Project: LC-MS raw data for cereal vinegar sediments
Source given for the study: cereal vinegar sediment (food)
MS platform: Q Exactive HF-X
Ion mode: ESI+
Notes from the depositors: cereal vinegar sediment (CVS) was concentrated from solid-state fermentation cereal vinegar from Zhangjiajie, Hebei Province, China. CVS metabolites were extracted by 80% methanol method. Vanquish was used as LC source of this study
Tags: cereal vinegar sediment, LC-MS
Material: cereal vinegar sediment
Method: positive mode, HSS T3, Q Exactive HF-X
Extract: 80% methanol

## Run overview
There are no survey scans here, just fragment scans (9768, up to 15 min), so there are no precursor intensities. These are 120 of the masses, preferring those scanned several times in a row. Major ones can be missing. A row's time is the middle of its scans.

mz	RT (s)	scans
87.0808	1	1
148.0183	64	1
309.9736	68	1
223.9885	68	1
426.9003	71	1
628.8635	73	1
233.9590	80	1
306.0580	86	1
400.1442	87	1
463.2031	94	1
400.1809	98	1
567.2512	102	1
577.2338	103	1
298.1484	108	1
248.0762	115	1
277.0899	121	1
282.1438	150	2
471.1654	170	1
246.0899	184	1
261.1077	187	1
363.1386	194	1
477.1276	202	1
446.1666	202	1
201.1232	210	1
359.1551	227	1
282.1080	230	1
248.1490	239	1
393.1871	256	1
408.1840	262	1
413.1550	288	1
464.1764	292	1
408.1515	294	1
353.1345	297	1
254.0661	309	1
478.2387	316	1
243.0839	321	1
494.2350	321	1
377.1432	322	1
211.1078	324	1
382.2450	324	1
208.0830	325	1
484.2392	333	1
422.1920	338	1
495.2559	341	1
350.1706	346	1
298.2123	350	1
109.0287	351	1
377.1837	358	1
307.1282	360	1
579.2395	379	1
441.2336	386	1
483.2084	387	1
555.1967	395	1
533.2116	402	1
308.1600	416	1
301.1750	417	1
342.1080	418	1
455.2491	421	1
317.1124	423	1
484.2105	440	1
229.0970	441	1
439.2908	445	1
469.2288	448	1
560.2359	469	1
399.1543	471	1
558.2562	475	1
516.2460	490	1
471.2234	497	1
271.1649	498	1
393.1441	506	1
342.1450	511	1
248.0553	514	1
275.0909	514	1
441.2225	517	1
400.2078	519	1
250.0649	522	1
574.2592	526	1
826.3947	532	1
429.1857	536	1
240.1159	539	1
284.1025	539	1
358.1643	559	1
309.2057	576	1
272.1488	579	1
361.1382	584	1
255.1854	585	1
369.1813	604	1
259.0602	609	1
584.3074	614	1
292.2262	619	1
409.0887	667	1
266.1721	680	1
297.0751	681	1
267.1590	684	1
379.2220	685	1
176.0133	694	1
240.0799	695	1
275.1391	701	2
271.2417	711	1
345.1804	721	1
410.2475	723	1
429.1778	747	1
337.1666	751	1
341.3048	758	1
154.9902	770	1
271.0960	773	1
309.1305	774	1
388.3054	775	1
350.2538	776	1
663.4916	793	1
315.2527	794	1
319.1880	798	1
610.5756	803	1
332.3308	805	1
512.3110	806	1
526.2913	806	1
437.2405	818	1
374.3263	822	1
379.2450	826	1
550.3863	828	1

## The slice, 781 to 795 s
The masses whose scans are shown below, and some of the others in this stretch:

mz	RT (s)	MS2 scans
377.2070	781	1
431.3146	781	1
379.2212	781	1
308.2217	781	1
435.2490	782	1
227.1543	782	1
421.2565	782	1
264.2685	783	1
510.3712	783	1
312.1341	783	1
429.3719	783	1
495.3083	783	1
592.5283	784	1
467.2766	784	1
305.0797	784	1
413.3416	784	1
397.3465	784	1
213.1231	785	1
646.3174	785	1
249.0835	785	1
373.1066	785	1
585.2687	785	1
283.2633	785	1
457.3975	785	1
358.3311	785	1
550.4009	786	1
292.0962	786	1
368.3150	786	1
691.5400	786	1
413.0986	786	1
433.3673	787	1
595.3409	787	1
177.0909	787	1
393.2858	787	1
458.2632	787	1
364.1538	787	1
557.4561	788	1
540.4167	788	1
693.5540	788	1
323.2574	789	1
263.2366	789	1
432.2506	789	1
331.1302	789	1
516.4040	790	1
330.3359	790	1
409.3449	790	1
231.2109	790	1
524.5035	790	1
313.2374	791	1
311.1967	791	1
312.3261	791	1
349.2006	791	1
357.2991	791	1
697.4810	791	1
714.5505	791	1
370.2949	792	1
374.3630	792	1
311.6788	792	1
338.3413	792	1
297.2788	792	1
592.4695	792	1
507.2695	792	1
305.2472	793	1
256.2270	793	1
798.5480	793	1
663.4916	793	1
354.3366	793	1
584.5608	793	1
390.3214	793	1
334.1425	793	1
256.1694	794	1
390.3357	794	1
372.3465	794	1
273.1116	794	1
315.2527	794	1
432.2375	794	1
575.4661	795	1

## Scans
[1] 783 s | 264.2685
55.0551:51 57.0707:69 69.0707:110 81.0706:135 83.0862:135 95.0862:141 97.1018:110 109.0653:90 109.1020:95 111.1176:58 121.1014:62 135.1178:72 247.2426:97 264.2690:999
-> Ion formula C18H34N+; adduct and structure open. Possibly formed in the source.
Assigned peaks: m/z 55.0551 C4H7+ | m/z 57.0707 C4H9+ | m/z 69.0707 C5H9+ | m/z 81.0706 C6H9+ | m/z 83.0862 C6H11+ | m/z 95.0862 C7H11+ | m/z 97.1018 C7H13+ | m/z 109.1020 C8H13+ | m/z 111.1176 C8H15+ | m/z 121.1014 C9H13+ | m/z 135.1178 C10H15+ | m/z 247.2426 C18H31+ | m/z 264.2690 precursor

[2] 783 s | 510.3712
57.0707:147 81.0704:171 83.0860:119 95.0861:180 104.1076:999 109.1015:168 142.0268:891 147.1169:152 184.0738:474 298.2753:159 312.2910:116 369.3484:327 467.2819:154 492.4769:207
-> Ion formula C29H53NO4P+; adduct and structure open. Likely class: Steroids and steroid derivatives.
Assigned peaks: m/z 57.0707 C4H9+ | m/z 81.0704 C6H9+ | m/z 83.0860 C6H11+ | m/z 95.0861 C7H11+ | m/z 104.1076 C5H14NO+ | m/z 109.1015 C8H13+ | m/z 142.0268 C2H9NO4P+ | m/z 147.1169 C11H15+ | m/z 184.0738 C5H15NO4P+

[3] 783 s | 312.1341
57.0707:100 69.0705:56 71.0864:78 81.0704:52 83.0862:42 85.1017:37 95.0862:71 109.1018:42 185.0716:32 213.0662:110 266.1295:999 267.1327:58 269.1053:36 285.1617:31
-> Tentatively CC(C)C(NC(=O)c1cc2c(cn1)[nH]c1ccccc12)C(=O)O (C17H17N3O3, [M+H]+).
Chance of each structure for C17H17N3O3 [M+H]+: CC(C)C(NC(=O)c1cc2c(cn1)[nH]c1ccccc12)C(=O)O, p=0.64 | Imazaquin, CC(C)C1(C)NC(c2nc3ccccc3cc2C(=O)O)=NC1=O, p=0.06 | none of these, p=0.30
Assigned peaks: m/z 57.0707 C4H9+ | m/z 69.0705 C5H9+ | m/z 71.0864 C5H11+ | m/z 81.0704 C6H9+ | m/z 83.0862 C6H11+ | m/z 95.0862 C7H11+ | m/z 109.1018 C8H13+ | m/z 213.0662 C12H9N2O2+ | m/z 266.1295 C16H16N3O+

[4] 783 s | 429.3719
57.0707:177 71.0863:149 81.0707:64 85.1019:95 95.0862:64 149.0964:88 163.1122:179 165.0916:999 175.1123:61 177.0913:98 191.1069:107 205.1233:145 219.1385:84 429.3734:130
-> Ion formula C29H49O2+; adduct and structure open.
Chance of each structure: Cc1c(C)c2c(c(C)c1O)C=CC(C)(CCCC(C)CCCC(C)CCCC(C)C)O2 as [M+H]+, p=0.12 | Tocopherylquinone, CC1=C(C)C(=O)C(CCC(C)(O)CCCC(C)CCCC(C)CCCC(C)C)=C(C)C1=O as [M+H-H2O]+, p=0.09 | Cc1c(C)c2c(c(C)c1O)CCC(C)(CCCC(C)CCCC(C)CCCC(C)(C)O)O2 as [M+H-H2O]+, p=0.04 | 13-hydroxy-alpha-tocopherol, Cc1c(C)c2c(c(C)c1O)CCC(C)(CCCC(C)CCCC(C)CCCC(C)CO)O2 as [M+H-H2O]+, p=0.03 | none of these, p=0.72
Assigned peaks: m/z 57.0707 C4H9+ | m/z 71.0863 C5H11+ | m/z 81.0707 C6H9+ | m/z 85.1019 C6H13+ | m/z 95.0862 C7H11+ | m/z 149.0964 C10H13O+ | m/z 163.1122 C11H15O+ | m/z 165.0916 C10H13O2+ | m/z 175.1123 C12H15O+ | m/z 177.0913 C11H13O2+ | m/z 191.1069 C12H15O2+ | m/z 205.1233 C13H17O2+ | m/z 219.1385 C14H19O2+ | m/z 429.3734 precursor

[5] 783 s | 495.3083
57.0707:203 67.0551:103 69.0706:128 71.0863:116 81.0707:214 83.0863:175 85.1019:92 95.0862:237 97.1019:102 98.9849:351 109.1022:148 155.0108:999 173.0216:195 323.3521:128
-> C24H48O8P+; most likely C24H47O8P as [M+H]+. No structure assigned. Likely class: Glycerophospholipids.
Assigned peaks: m/z 57.0707 C4H9+ | m/z 67.0551 C5H7+ | m/z 69.0706 C5H9+ | m/z 71.0863 C5H11+ | m/z 81.0707 C6H9+ | m/z 83.0863 C6H11+ | m/z 85.1019 C6H13+ | m/z 95.0862 C7H11+ | m/z 97.1019 C7H13+ | m/z 98.9849 H4O4P+ | m/z 109.1022 C8H13+ | m/z 155.0108 C3H8O5P+ | m/z 173.0216 C3H10O6P+

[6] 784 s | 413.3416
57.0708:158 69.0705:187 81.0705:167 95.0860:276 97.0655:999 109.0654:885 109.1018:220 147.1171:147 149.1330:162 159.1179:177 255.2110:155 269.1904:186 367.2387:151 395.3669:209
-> Fragments with one fitting formula: 159.1179 C12H15+, 149.1330 C11H17+, 147.1171 C11H15+, 109.1018 C8H13+, 109.0654 C7H9O+, 97.0655 C6H9O+, 95.0860 C7H11+, 81.0705 C6H9+, 69.0705 C5H9+.

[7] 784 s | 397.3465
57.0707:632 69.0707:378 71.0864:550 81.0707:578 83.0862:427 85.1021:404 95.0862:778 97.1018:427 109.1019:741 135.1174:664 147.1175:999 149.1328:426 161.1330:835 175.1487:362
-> Ion formula C28H45O+; adduct and structure open. Likely class: Steroids and steroid derivatives.
Chance of each structure for C28H44O [M+H]+: ergosta-5,7,24(28)-trien-3beta-ol, C=C(CCC(C)C1CCC2C3=CC=C4CC(O)CCC4(C)C3CCC21C)C(C)C, p=0.08 | Vitamin D2, C=C1CCC(O)CC1=CC=C1CCCC2(C)C1CCC2C(C)C=CC(C)C(C)C, p=0.05 | none of these, p=0.87
Assigned peaks: m/z 57.0707 C4H9+ | m/z 69.0707 C5H9+ | m/z 71.0864 C5H11+ | m/z 81.0707 C6H9+ | m/z 83.0862 C6H11+ | m/z 85.1021 C6H13+ | m/z 95.0862 C7H11+ | m/z 97.1018 C7H13+ | m/z 109.1019 C8H13+ | m/z 135.1174 C10H15+ | m/z 147.1175 C11H15+ | m/z 149.1328 C11H17+ | m/z 161.1330 C12H17+ | m/z 175.1487 C13H19+

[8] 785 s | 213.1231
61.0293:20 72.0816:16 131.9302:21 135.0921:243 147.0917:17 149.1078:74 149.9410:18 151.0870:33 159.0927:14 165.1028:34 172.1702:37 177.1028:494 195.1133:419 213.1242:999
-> C10H17N2O3+; most likely C10H16N2O3 as [M+H]+. No structure assigned. Likely class: Diazines.
Chance of each structure for C10H16N2O3 [M+H]+: Cc1cnc(C)c(CC(O)C(O)CO)n1 (in silico), p=0.08 | 4-(5,6-dimethylpyrazin-2-yl)butane-1,2,3-triol, Cc1ncc(CC(O)C(O)CO)nc1C, p=0.07 | Cc1cnc(CC(O)C(O)CO)c(C)n1 (in silico), p=0.04 | none of these, p=0.81
Assigned peaks: m/z 61.0293 C2H5O2+ | m/z 135.0921 C8H11N2+ | m/z 149.1078 C9H13N2+ | m/z 151.0870 C8H11N2O+ | m/z 165.1028 C9H13N2O+ | m/z 177.1028 C10H13N2O+ | m/z 195.1133 C10H15N2O2+ | m/z 213.1242 precursor

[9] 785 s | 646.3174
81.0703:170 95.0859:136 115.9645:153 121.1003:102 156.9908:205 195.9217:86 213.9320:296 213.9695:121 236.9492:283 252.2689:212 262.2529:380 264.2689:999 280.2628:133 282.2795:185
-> Fragments with one fitting formula: 95.0859 C7H11+, 81.0703 C6H9+.

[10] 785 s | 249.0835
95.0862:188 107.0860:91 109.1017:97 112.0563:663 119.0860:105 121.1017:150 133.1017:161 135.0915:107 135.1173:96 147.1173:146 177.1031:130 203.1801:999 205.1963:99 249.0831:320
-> Fragments with one fitting formula: 95.0862 C7H11+.

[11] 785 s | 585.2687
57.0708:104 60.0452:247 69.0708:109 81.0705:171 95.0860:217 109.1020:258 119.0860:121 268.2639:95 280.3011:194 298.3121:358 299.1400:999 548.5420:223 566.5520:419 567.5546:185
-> Fragments with one fitting formula: 119.0860 C9H11+, 109.1020 C8H13+, 95.0860 C7H11+, 81.0705 C6H9+, 60.0452 C2H6NO+.

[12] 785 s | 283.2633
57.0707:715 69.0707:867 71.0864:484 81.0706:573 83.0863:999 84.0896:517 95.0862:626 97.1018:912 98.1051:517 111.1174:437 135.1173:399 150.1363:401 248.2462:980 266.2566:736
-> Ion formula C18H35O2+; adduct and structure open.
Assigned peaks: m/z 57.0707 C4H9+ | m/z 69.0707 C5H9+ | m/z 71.0864 C5H11+ | m/z 81.0706 C6H9+ | m/z 83.0863 C6H11+ | m/z 95.0862 C7H11+ | m/z 97.1018 C7H13+ | m/z 111.1174 C8H15+ | m/z 135.1173 C10H15+

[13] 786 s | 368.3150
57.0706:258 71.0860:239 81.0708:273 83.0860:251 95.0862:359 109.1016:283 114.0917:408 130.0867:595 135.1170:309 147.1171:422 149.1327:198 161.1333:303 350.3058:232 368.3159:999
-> C22H42NO3+; most likely C22H41NO3 as [M+H]+. No structure assigned.
Assigned peaks: m/z 57.0706 C4H9+ | m/z 71.0860 C5H11+ | m/z 81.0708 C6H9+ | m/z 83.0860 C6H11+ | m/z 95.0862 C7H11+ | m/z 109.1016 C8H13+ | m/z 114.0917 C6H12NO+ | m/z 130.0867 C6H12NO2+ | m/z 135.1170 C10H15+ | m/z 147.1171 C11H15+ | m/z 149.1327 C11H17+ | m/z 161.1333 C12H17+ | m/z 350.3058 C22H40NO2+ | m/z 368.3159 precursor

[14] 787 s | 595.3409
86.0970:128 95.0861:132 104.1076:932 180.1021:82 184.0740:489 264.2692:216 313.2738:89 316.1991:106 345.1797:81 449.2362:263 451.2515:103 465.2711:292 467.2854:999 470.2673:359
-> Fragments with one fitting formula: 104.1076 C5H14NO+, 95.0861 C7H11+, 86.0970 C5H12N+. Possible markers: 104.1076 (choline).

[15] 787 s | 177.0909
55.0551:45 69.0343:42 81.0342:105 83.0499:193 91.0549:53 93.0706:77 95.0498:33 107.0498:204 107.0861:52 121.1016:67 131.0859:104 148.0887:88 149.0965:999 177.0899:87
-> Ion formula C11H13O2+; adduct and structure open.
Assigned peaks: m/z 55.0551 C4H7+ | m/z 69.0343 C4H5O+ | m/z 81.0342 C5H5O+ | m/z 83.0499 C5H7O+ | m/z 91.0549 C7H7+ | m/z 93.0706 C7H9+ | m/z 107.0498 C7H7O+ | m/z 107.0861 C8H11+ | m/z 121.1016 C9H13+ | m/z 131.0859 C10H11+ | m/z 149.0965 C10H13O+ | m/z 177.0899 precursor

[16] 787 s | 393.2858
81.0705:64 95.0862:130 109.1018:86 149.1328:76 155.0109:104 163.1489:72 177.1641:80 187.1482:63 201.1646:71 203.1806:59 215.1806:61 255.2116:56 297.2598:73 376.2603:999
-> Tentative composition C21H37N4O3+.
Assigned peaks: m/z 81.0705 C6H9+ | m/z 95.0862 C7H11+ | m/z 109.1018 C8H13+ | m/z 149.1328 C11H17+ | m/z 163.1489 C12H19+ | m/z 177.1641 C13H21+ | m/z 187.1482 C14H19+ | m/z 201.1646 C15H21+ | m/z 203.1806 C15H23+ | m/z 215.1806 C16H23+ | m/z 255.2116 C19H27+ | m/z 376.2603 C21H34N3O3+

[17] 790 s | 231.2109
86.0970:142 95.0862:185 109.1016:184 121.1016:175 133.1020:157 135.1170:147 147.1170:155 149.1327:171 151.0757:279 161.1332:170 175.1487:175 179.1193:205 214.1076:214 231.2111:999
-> Losses from the precursor: C4H8 to 175.1487. Fragments with one fitting formula: 161.1332 C12H17+, 149.1327 C11H17+, 147.1170 C11H15+, 135.1170 C10H15+, 133.1020 C10H13+, 121.1016 C9H13+, 109.1016 C8H13+, 95.0862 C7H11+.

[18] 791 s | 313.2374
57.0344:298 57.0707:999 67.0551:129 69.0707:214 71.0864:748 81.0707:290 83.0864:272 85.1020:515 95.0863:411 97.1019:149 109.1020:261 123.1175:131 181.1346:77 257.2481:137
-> Ion formula C18H33O4+; adduct and structure open.
Assigned peaks: m/z 57.0344 C3H5O+ | m/z 57.0707 C4H9+ | m/z 67.0551 C5H7+ | m/z 69.0707 C5H9+ | m/z 71.0864 C5H11+ | m/z 81.0707 C6H9+ | m/z 83.0864 C6H11+ | m/z 85.1020 C6H13+ | m/z 95.0863 C7H11+ | m/z 97.1019 C7H13+ | m/z 109.1020 C8H13+ | m/z 123.1175 C9H15+ | m/z 257.2481 C16H33O2+

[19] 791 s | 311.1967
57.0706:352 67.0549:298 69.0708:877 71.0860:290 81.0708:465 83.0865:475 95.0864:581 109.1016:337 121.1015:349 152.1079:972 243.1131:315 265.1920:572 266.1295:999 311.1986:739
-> Losses from the precursor: CH2O2 to 265.1920. Fragments with one fitting formula: 152.1079 C9H14NO+, 121.1015 C9H13+, 109.1016 C8H13+, 95.0864 C7H11+, 71.0860 C5H11+, 67.0549 C5H7+, 57.0706 C4H9+.

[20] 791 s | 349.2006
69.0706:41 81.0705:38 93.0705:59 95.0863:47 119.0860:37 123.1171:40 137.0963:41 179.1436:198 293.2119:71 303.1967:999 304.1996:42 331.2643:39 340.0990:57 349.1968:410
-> C20H29O5+; most likely C20H28O5 as [M+H]+. No structure assigned.
Chance of each structure for C20H28O5 [M+H]+: Gibberellin A53, C=C1CC23CC1(O)CCC2C1(C)CCCC(C)(C(=O)O)C1C3C(=O)O, p=0.07 | CC1CCC2(C)C(C(=O)O)=CCCC2C1(C)CCc1cc(O)oc1O, p=0.05 | C=C1CC23CC1CCC2C1(CO)CCCC(C)(C(=O)O)C1C3C(=O)O, p=0.04 | none of these, p=0.84
Assigned peaks: m/z 69.0706 C5H9+ | m/z 93.0705 C7H9+ | m/z 95.0863 C7H11+ | m/z 123.1171 C9H15+ | m/z 137.0963 C9H13O+ | m/z 179.1436 C12H19O+ | m/z 293.2119 C18H29O3+ | m/z 303.1967 C19H27O3+

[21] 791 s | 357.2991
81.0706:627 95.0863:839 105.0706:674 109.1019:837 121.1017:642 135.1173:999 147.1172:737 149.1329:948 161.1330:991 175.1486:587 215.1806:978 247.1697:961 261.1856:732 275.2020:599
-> Fragments with one fitting formula: 149.1329 C11H17+, 147.1172 C11H15+, 135.1173 C10H15+, 121.1017 C9H13+, 109.1019 C8H13+, 105.0706 C8H9+, 95.0863 C7H11+, 81.0706 C6H9+. Tentative formulas, best first: C21H41O4+, score 0.40.

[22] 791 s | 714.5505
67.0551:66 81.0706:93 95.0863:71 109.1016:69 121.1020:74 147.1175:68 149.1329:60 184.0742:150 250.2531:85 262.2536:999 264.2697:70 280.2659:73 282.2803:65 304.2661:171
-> Likely the lipid HexCer 34:2;O3 (C40H75NO9, [M+H]+).
Assigned peaks: m/z 67.0551 C5H7+ | m/z 81.0706 C6H9+ | m/z 95.0863 C7H11+ | m/z 109.1016 C8H13+ | m/z 121.1020 C9H13+ | m/z 147.1175 C11H15+ | m/z 149.1329 C11H17+ | m/z 250.2531 C17H32N+ | m/z 262.2536 C18H32N+ | m/z 264.2697 C18H34N+ | m/z 282.2803 C18H36NO+

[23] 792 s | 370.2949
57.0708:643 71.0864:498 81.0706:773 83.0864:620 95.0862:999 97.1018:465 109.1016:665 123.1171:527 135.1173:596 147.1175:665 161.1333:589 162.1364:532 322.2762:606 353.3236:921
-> Ion formula C21H40NO4+; adduct and structure open.
Assigned peaks: m/z 57.0708 C4H9+ | m/z 71.0864 C5H11+ | m/z 81.0706 C6H9+ | m/z 83.0864 C6H11+ | m/z 95.0862 C7H11+ | m/z 97.1018 C7H13+ | m/z 109.1016 C8H13+ | m/z 123.1171 C9H15+ | m/z 135.1173 C10H15+ | m/z 147.1175 C11H15+ | m/z 161.1333 C12H17+ | m/z 322.2762 C20H36NO2+

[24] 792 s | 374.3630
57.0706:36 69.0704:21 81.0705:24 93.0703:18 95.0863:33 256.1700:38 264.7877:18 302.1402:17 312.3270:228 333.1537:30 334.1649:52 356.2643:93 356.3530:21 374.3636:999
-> Tentative composition C22H48NO3+.
Chance of each structure: 9-hydroxydocosanoic acid, CCCCCCCCCCCCCC(O)CCCCCCCC(=O)O as [M+NH4]+, p=0.06 | N,N-bis(1-hydroxyethyl)octadecan-1-amine oxide, CCCCCCCCCCCCCCCCCC[N+]([O-])(C(C)O)C(C)O as [M+H]+, p=0.03 | hexadecyl-tris(2-hydroxyethyl)azanium, CCCCCCCCCCCCCCCC[N+](CCO)(CCO)CCO as [M]+, p=0.03 | none of these, p=0.88
Assigned peaks: m/z 57.0706 C4H9+ | m/z 69.0704 C5H9+ | m/z 81.0705 C6H9+ | m/z 93.0703 C7H9+ | m/z 95.0863 C7H11+ | m/z 312.3270 C20H42NO+ | m/z 356.3530 C22H46NO2+ | m/z 374.3636 precursor

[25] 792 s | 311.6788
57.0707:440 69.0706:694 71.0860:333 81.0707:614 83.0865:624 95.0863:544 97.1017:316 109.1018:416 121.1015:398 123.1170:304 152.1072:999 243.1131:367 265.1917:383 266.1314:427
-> Fragments with one fitting formula: 109.1018 C8H13+, 97.1017 C7H13+, 95.0863 C7H11+, 81.0707 C6H9+, 71.0860 C5H11+, 69.0706 C5H9+, 57.0707 C4H9+.

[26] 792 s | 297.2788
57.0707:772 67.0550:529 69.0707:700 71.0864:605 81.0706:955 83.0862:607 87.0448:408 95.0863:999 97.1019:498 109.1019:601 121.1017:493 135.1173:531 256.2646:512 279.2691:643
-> Ion formula C19H37O2+; adduct and structure open.
Assigned peaks: m/z 57.0707 C4H9+ | m/z 67.0550 C5H7+ | m/z 69.0707 C5H9+ | m/z 71.0864 C5H11+ | m/z 81.0706 C6H9+ | m/z 83.0862 C6H11+ | m/z 87.0448 C4H7O2+ | m/z 95.0863 C7H11+ | m/z 97.1019 C7H13+ | m/z 109.1019 C8H13+ | m/z 121.1017 C9H13+ | m/z 135.1173 C10H15+ | m/z 279.2691 C19H35O+

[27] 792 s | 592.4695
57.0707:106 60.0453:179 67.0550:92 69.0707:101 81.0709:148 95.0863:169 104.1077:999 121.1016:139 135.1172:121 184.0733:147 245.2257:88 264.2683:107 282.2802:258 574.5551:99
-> Likely the lipid CerP 32:0;O2 (C32H66NO6P, [M+H]+).
Assigned peaks: m/z 57.0707 C4H9+ | m/z 60.0453 C2H6NO+ | m/z 67.0550 C5H7+ | m/z 69.0707 C5H9+ | m/z 81.0709 C6H9+ | m/z 95.0863 C7H11+ | m/z 104.1077 C5H14NO+ | m/z 121.1016 C9H13+ | m/z 135.1172 C10H15+ | m/z 184.0733 C5H15NO4P+ | m/z 282.2802 C18H36NO+

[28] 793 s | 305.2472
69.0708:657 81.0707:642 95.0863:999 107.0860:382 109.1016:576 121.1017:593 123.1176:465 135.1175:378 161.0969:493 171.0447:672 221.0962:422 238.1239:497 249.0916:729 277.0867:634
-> Ion formula C20H33O2+; adduct and structure open.
Assigned peaks: m/z 69.0708 C5H9+ | m/z 81.0707 C6H9+ | m/z 95.0863 C7H11+ | m/z 107.0860 C8H11+ | m/z 109.1016 C8H13+ | m/z 121.1017 C9H13+ | m/z 123.1176 C9H15+ | m/z 135.1175 C10H15+ | m/z 161.0969 C11H13O+

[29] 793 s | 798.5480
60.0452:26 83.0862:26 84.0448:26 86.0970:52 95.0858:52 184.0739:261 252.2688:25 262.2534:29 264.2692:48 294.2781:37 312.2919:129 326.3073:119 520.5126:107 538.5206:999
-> C40H81NO12P+; most likely C40H80NO12P as [M+H]+. No structure assigned. Likely class: Sphingolipids.
Assigned peaks: m/z 86.0970 C5H12N+ | m/z 95.0858 C7H11+ | m/z 184.0739 C5H15NO4P+ | m/z 264.2692 C18H34N+ | m/z 312.2919 C19H38NO2+ | m/z 326.3073 C20H40NO2+ | m/z 520.5126 C34H66NO2+ | m/z 538.5206 C34H68NO3+

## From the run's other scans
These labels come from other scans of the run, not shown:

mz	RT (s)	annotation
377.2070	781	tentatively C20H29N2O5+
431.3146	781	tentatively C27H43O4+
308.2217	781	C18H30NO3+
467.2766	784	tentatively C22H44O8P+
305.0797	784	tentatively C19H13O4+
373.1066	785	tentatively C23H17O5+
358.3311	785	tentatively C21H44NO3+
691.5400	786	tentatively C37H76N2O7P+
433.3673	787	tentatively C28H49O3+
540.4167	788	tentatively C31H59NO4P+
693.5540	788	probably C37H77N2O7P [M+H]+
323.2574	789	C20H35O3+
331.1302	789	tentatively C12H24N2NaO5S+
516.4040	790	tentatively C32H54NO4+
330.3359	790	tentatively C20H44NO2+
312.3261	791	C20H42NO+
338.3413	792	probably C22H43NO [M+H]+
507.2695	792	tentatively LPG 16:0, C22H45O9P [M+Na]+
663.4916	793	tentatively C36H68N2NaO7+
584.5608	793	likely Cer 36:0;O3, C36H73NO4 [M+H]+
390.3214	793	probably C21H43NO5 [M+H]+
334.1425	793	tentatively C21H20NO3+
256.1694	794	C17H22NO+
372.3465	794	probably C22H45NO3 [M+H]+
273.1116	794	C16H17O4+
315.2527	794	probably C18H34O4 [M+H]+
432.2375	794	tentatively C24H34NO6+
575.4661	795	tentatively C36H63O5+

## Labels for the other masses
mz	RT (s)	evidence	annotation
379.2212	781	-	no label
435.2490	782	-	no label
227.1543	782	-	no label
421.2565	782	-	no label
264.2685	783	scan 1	C18H34N+
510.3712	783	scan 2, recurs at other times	C29H53NO4P+ (perhaps background, or a peak's tail)
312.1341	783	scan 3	tentatively CC(C)C(NC(=O)c1cc2c(cn1)[nH]c1ccccc12)C(=O)O, C17H17N3O3 [M+H]+
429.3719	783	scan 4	C29H49O2+
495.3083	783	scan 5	probably C24H47O8P [M+H]+
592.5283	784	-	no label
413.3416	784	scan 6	no label
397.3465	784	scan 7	C28H45O+
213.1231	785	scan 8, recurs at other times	probably C10H16N2O3 [M+H]+ (perhaps background, or a peak's tail)
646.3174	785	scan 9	no label
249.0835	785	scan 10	no label
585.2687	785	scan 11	no label
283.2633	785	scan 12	C18H35O2+
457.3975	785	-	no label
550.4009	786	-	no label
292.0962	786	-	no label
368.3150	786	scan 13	probably C22H41NO3 [M+H]+
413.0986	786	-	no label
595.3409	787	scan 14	no label
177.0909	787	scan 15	C11H13O2+
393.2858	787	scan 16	tentatively C21H37N4O3+
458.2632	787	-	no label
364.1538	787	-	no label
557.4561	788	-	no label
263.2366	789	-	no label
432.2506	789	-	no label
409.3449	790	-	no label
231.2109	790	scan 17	no label
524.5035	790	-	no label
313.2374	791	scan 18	C18H33O4+
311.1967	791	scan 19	no label
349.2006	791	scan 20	probably C20H28O5 [M+H]+
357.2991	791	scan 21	no label
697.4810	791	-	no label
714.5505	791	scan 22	likely HexCer 34:2;O3, C40H75NO9 [M+H]+
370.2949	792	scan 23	C21H40NO4+
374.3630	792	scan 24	tentatively C22H48NO3+
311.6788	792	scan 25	no label
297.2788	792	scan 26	C19H37O2+
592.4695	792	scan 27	likely CerP 32:0;O2, C32H66NO6P [M+H]+
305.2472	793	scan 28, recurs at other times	C20H33O2+ (perhaps background, or a peak's tail)
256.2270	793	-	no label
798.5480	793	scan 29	probably C40H80NO12P [M+H]+
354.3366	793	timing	probably [M+H-H2O]+ of the molecule that gives 372.3465 (C22H45NO3)
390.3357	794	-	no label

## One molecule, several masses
- At 794 s, 2 masses probably come from one molecule, C22H45NO3: 372.3465 [M+H]+ and 354.3366 [M+H-H2O]+.